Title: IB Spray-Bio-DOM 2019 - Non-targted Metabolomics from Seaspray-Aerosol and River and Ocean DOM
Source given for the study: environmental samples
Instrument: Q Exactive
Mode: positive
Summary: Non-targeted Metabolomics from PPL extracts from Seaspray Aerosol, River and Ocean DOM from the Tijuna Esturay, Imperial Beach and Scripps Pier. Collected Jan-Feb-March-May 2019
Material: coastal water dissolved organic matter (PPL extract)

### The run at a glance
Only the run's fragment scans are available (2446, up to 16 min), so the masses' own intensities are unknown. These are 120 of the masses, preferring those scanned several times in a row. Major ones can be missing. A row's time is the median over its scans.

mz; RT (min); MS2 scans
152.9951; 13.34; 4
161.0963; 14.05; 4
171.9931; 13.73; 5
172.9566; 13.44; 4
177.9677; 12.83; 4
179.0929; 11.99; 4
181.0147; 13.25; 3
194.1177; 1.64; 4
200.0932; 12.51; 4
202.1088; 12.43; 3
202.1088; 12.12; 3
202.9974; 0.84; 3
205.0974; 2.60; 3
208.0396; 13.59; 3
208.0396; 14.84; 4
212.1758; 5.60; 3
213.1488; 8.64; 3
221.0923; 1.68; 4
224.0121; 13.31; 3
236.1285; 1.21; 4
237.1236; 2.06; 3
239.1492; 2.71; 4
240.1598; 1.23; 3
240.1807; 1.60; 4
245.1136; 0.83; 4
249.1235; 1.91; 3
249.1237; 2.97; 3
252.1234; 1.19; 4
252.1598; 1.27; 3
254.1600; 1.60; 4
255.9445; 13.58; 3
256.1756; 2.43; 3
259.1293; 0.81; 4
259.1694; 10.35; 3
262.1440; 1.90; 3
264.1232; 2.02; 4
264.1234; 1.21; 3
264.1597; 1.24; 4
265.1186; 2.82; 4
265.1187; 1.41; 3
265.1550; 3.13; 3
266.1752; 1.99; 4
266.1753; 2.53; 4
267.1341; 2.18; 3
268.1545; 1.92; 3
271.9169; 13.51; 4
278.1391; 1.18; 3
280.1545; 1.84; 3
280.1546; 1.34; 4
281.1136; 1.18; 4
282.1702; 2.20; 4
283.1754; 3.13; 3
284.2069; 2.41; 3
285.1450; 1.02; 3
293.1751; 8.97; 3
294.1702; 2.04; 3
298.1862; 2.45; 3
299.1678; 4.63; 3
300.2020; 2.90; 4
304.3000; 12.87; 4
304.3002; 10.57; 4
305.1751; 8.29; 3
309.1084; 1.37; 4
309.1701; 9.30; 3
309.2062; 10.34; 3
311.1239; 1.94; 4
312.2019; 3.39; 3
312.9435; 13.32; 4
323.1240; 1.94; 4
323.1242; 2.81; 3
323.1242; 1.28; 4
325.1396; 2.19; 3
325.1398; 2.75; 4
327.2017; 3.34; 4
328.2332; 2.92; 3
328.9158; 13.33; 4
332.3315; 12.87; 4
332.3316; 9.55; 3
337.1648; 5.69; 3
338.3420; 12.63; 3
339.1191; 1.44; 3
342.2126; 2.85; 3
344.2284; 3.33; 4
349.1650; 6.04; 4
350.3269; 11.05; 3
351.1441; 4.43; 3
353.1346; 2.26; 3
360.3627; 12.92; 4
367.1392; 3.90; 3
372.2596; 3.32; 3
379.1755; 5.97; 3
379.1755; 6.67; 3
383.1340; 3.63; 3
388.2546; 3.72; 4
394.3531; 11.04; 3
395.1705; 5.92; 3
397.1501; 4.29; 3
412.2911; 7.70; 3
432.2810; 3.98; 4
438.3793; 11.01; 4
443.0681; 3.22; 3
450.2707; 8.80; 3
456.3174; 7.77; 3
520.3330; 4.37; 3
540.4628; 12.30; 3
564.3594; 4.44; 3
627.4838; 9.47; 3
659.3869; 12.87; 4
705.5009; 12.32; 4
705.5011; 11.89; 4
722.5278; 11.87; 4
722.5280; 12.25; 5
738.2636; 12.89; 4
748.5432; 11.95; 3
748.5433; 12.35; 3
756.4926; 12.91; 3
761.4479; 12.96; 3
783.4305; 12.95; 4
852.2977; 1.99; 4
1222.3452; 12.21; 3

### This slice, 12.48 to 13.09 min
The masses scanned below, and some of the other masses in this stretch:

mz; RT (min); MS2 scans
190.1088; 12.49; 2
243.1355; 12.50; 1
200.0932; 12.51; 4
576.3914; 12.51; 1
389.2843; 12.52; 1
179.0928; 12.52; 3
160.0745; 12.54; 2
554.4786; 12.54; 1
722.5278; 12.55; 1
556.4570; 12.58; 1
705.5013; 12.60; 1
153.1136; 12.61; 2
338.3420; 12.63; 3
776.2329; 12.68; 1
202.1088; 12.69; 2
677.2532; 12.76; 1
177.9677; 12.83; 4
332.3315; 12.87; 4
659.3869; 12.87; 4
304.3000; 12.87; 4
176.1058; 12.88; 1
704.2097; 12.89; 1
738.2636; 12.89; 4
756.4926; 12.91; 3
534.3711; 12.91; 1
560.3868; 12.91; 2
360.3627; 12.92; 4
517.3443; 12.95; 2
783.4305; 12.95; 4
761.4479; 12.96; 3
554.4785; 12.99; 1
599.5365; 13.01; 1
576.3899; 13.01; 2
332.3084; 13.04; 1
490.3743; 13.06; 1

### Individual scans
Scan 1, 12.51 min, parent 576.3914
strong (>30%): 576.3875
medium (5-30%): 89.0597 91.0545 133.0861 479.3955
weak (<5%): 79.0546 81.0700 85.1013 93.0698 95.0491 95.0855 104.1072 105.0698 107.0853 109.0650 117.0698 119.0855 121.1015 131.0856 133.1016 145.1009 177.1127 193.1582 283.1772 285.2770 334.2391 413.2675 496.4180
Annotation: Fragments with one fitting formula: 145.1009 C11H13+, 133.1016 C10H13+, 133.0861 C6H13O3+, 131.0856 C10H11+, 121.1015 C9H13+, 119.0855 C9H11+, 117.0698 C9H9+, 109.0650 C7H9O+, 107.0853 C8H11+, 105.0698 C8H9+, 104.1072 C5H14NO+, 95.0855 C7H11+, 95.0491 C6H7O+, 93.0698 C7H9+, 91.0545 C7H7+, 89.0597 C4H9O2+, 85.1013 C6H13+, 81.0700 C6H9+, 79.0546 C6H7+.

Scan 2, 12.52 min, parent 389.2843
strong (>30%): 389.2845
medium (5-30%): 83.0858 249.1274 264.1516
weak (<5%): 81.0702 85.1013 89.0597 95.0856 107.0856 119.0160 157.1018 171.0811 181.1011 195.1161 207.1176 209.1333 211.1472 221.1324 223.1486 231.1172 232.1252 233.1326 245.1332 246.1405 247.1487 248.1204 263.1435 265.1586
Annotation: Ion C28H37O+, likely [M+H]+ of C28H36O; structure open.
Ranked candidates: CC(C)C(C)C=CC(C)C1CC=C2C3=C(C=CC21C)C1(C)CCC(=O)C=C1C=C3 as [M+H]+ (in silico) 0.14; Colletosterol A, CC(C)C(C)C=CC(C)C1CC(=O)C2=C3C=CC4=CC(O)CCC4(C)C3(O)CCC21C as [M+H-2H2O]+ 0.03; not listed 0.83
Peak assignments: 81.0702 = C6H9+; 83.0858 = C6H11+; 85.1013 = C6H13+; 95.0856 = C7H11+; 107.0856 = C8H11+; 157.1018 = C12H13+; 171.0811 = C12H11O+; 181.1011 = C14H13+; 207.1176 = C16H15+; 209.1333 = C16H17+; 221.1324 = C17H17+; 223.1486 = C17H19+; 231.1172 = C18H15+; 233.1326 = C18H17+; 245.1332 = C19H17+; 247.1487 = C19H19+; 249.1274 = C18H17O+; 263.1435 = C19H19O+; 264.1516 = C19H20O+•; 265.1586 = C19H21O+; 389.2845 = C28H37O+ precursor

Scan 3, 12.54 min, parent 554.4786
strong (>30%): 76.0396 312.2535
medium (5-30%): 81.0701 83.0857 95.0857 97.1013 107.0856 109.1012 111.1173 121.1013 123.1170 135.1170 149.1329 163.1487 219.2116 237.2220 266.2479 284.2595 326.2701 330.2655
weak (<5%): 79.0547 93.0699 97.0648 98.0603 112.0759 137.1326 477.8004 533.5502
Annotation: The ion is C33H64NO5+.
Peak assignments: 76.0396 = C2H6NO2+; 81.0701 = C6H9+; 83.0857 = C6H11+; 95.0857 = C7H11+; 97.1013 = C7H13+; 107.0856 = C8H11+; 109.1012 = C8H13+; 111.1173 = C8H15+; 121.1013 = C9H13+; 123.1170 = C9H15+; 135.1170 = C10H15+; 137.1326 = C10H17+; 149.1329 = C11H17+; 163.1487 = C12H19+; 219.2116 = C16H27+; 237.2220 = C16H29O+; 266.2479 = C17H32NO+; 284.2595 = C17H34NO2+; 312.2535 = C18H34NO3+; 326.2701 = C19H36NO3+; 330.2655 = C18H36NO4+

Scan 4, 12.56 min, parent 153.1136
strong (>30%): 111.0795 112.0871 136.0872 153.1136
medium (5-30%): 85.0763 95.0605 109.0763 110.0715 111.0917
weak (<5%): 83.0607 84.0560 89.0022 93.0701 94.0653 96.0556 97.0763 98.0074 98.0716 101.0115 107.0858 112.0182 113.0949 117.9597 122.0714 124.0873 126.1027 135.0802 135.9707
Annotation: The ion is C7H13N4+.
Peak assignments: 85.0763 = C4H9N2+ (C3H4N2 lost); 95.0605 = C5H7N2+ (C2H6N2 lost); 109.0763 = C6H9N2+ (CH4N2 lost); 110.0715 = C5H8N3+ (C2H5N lost); 111.0917 = C6H11N2+ (CH2N2 lost); 112.0871 = C5H10N3+ (C2H3N lost); 136.0872 = C7H10N3+ (NH3 lost); 153.1136 = C7H13N4+ precursor

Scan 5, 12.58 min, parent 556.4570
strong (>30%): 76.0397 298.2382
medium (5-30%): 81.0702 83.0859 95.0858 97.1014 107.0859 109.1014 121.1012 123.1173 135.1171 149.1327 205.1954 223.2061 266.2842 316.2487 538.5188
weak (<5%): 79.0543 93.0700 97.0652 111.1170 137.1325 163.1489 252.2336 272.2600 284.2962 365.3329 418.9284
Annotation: Ion C32H62NO6+, likely [M+H]+ of C32H61NO6; structure open.
Ranked candidates for C32H61NO6 [M+H]+: CC(C)CCCCCCCCCC(O)CC(=O)OC(CCCCCCCCCC(C)C)CC(=O)NCC(=O)O (in silico) 0.14; not listed 0.86
Peak assignments: 76.0397 = C2H6NO2+; 81.0702 = C6H9+; 83.0859 = C6H11+; 95.0858 = C7H11+; 97.1014 = C7H13+; 107.0859 = C8H11+; 109.1014 = C8H13+; 121.1012 = C9H13+; 123.1173 = C9H15+; 135.1171 = C10H15+; 149.1327 = C11H17+; 205.1954 = C15H25+; 223.2061 = C15H27O+; 266.2842 = C18H36N+; 298.2382 = C17H32NO3+; 316.2487 = C17H34NO4+

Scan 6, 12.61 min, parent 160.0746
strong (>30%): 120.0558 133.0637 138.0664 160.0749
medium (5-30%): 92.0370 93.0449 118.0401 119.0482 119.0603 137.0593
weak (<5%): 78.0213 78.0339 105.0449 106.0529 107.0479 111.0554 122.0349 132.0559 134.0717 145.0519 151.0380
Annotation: Neutral losses: HCN to 133.0637. Fragments with one fitting formula: 120.0558 C6H6N3+, 119.0603 C7H7N2+, 118.0401 C6H4N3+, 93.0449 C5H5N2+.

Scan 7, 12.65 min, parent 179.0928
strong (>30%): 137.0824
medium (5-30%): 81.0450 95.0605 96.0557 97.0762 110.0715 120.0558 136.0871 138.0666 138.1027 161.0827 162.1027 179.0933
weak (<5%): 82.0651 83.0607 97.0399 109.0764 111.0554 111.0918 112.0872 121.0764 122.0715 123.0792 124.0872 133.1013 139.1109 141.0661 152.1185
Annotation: The ion is C8H11N4O+.
Peak assignments: 81.0450 = C4H5N2+ (C4H6N2O lost); 95.0605 = C5H7N2+ (C3H4N2O lost); 96.0557 = C4H6N3+ (C4H5NO lost); 97.0399 = C4H5N2O+ (C4H6N2 lost); 97.0762 = C5H9N2+ (C3H2N2O lost); 110.0715 = C5H8N3+ (C3H3NO lost); 111.0918 = C6H11N2+ (C2N2O lost); 120.0558 = C6H6N3+ (C2H5NO lost); 136.0871 = C7H10N3+ (HNCO lost); 137.0824 = C6H9N4+ (C2H2O lost); 138.0666 = C6H8N3O+ (C2H3N lost); 161.0827 = C8H9N4+ (H2O lost); 179.0933 = C8H11N4O+ precursor

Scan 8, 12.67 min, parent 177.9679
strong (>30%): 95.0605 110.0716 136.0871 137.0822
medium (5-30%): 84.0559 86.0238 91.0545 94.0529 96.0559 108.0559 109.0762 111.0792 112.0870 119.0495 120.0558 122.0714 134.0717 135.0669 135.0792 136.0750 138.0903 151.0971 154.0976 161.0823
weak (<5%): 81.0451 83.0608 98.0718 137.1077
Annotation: No annotation.

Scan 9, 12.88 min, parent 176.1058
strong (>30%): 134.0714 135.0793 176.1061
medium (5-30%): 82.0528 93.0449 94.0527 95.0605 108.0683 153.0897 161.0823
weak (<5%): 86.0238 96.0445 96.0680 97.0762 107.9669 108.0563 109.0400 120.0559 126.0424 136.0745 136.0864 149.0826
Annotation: Fragments with one fitting formula: 161.0823 C8H9N4+, 134.0714 C7H8N3+.

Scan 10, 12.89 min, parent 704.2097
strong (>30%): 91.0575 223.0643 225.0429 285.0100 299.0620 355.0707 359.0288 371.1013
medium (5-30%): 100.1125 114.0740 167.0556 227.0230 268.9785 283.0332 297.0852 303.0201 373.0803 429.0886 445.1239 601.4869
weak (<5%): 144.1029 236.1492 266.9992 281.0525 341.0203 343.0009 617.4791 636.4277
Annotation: Reads as siloxane background ion.

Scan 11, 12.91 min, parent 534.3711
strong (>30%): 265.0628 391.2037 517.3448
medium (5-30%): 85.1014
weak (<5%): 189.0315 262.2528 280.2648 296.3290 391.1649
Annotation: Best ion formula, uncertain: C31H53NO4P+. Likely class: Organic phosphoric acids and derivatives.
Peak assignments: 85.1014 = C6H13+; 265.0628 = C13H14O4P+; 391.2037 = C22H32O4P+; 517.3448 = C31H50O4P+ (NH3 lost)

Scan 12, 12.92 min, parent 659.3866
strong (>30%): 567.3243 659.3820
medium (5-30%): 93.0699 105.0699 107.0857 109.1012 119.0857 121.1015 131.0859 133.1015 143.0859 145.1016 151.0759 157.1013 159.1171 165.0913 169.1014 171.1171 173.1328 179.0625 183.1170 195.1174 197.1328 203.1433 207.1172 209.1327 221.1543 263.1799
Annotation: Fragments with one fitting formula: 173.1328 C13H17+, 171.1171 C13H15+, 169.1014 C13H13+, 165.0913 C10H13O2+, 159.1171 C12H15+, 157.1013 C12H13+, 151.0759 C9H11O2+, 145.1016 C11H13+, 143.0859 C11H11+, 133.1015 C10H13+, 131.0859 C10H11+, 121.1015 C9H13+, 119.0857 C9H11+, 109.1012 C8H13+, 107.0857 C8H11+, 105.0699 C8H9+, 93.0699 C7H9+. Candidate ion formulas, none certain: C41H56O5P+ 0.23; C31H55N4O11+ 0.19.

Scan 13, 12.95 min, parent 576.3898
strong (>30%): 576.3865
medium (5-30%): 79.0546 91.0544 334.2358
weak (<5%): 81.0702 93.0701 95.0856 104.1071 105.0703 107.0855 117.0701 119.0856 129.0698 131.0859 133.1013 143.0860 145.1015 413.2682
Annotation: Candidate ion formulas, none certain: C33H54NO7+ 0.89. Under C33H54NO7+: assigned ions: 413.2682 C26H37O4+, 145.1015 C11H13+, 143.0860 C11H11+, 133.1013 C10H13+, 131.0859 C10H11+, 129.0698 C10H9+, 119.0856 C9H11+, 117.0701 C9H9+, 107.0855 C8H11+, 105.0703 C8H9+, 104.1071 C5H14NO+, 95.0856 C7H11+, 93.0701 C7H9+, 91.0544 C7H7+, 81.0702 C6H9+, 79.0546 C6H7+.

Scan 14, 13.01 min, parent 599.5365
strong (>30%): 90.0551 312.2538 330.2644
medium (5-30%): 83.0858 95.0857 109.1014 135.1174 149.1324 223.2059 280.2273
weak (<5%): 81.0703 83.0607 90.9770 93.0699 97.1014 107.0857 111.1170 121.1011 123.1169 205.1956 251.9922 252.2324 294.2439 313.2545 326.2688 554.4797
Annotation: [M+NH4]+ of C35H67NO5; a weak lead is 2-(8-octadecanoyloxypentadecanoylamino)acetic acid, CCCCCCCCCCCCCCCCCC(=O)OC(CCCCCCC)CCCCCCC(=O)NCC(=O)O or something close to it.
Peak assignments: 81.0703 = C6H9+; 83.0858 = C6H11+; 90.0551 = C3H8NO2+; 95.0857 = C7H11+; 97.1014 = C7H13+; 109.1014 = C8H13+; 121.1011 = C9H13+; 135.1174 = C10H15+; 149.1324 = C11H17+; 223.2059 = C15H27O+; 252.2324 = C16H30NO+; 280.2273 = C17H30NO2+; 312.2538 = C18H34NO3+; 330.2644 = C18H36NO4+

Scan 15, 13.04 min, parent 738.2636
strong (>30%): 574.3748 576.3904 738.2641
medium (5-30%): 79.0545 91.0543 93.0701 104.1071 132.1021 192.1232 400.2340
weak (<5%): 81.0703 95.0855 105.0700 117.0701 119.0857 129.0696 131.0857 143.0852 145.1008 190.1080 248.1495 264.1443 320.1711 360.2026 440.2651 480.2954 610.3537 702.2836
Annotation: Fragments with one fitting formula: 132.1021 C6H14NO2+, 104.1071 C5H14NO+, 93.0701 C7H9+, 91.0543 C7H7+, 79.0545 C6H7+.

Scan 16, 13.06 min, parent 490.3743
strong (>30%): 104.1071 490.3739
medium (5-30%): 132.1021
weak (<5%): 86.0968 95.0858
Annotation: [M+H]+ of C26H51NO7; probably LDGCC 16:0, CCCCCCCCCCCCCCCC(=O)OCC(O)COC(OCC[N+](C)(C)C)C(=O)[O-] or a near isomer.
Peak assignments: 104.1071 = C5H14NO+; 132.1021 = C6H14NO2+; 490.3739 = C26H52NO7+ precursor

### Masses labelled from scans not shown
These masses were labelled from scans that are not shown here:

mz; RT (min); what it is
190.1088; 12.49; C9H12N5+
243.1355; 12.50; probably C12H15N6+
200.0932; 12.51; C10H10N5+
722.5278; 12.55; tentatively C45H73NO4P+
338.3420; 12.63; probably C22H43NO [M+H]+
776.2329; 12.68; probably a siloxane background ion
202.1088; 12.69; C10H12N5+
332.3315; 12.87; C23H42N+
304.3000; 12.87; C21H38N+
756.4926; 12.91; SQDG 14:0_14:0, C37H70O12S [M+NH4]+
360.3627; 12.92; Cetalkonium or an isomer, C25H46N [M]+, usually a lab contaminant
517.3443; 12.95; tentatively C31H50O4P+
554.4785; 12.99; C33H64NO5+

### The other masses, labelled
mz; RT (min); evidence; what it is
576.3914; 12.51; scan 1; unlabelled
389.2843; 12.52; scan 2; probably C28H36O [M+H]+
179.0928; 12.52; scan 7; C8H11N4O+
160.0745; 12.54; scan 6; unlabelled
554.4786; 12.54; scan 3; C33H64NO5+
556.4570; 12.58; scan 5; probably C32H61NO6 [M+H]+
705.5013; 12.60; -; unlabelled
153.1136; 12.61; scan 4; C7H13N4+
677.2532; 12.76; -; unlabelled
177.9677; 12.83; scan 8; unlabelled
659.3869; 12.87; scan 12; unlabelled
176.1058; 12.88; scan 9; unlabelled
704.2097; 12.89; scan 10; probably a siloxane background ion
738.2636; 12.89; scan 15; unlabelled
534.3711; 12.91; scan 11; tentatively C31H53NO4P+
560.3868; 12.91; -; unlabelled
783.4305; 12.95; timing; probably [M+2Na-H]+ of the molecule that gives 756.4926 (SQDG 14:0_14:0)
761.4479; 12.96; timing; probably [M+Na]+ of the molecule that gives 756.4926 (SQDG 14:0_14:0)
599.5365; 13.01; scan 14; tentatively 2-(8-octadecanoyloxypentadecanoylamino)acetic acid or an isomer, C35H67NO5 [M+NH4]+
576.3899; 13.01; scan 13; unlabelled
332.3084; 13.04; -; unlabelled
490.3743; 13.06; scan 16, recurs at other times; likely LDGCC 16:0 or an isomer, C26H51NO7 [M+H]+ (perhaps background, or a peak's tail)

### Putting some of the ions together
- At 12.91 min, 3 masses probably come from one molecule, SQDG 14:0_14:0 (C37H70O12S): 756.4926 [M+NH4]+, 761.4479 [M+Na]+ and 783.4305 [M+2Na-H]+.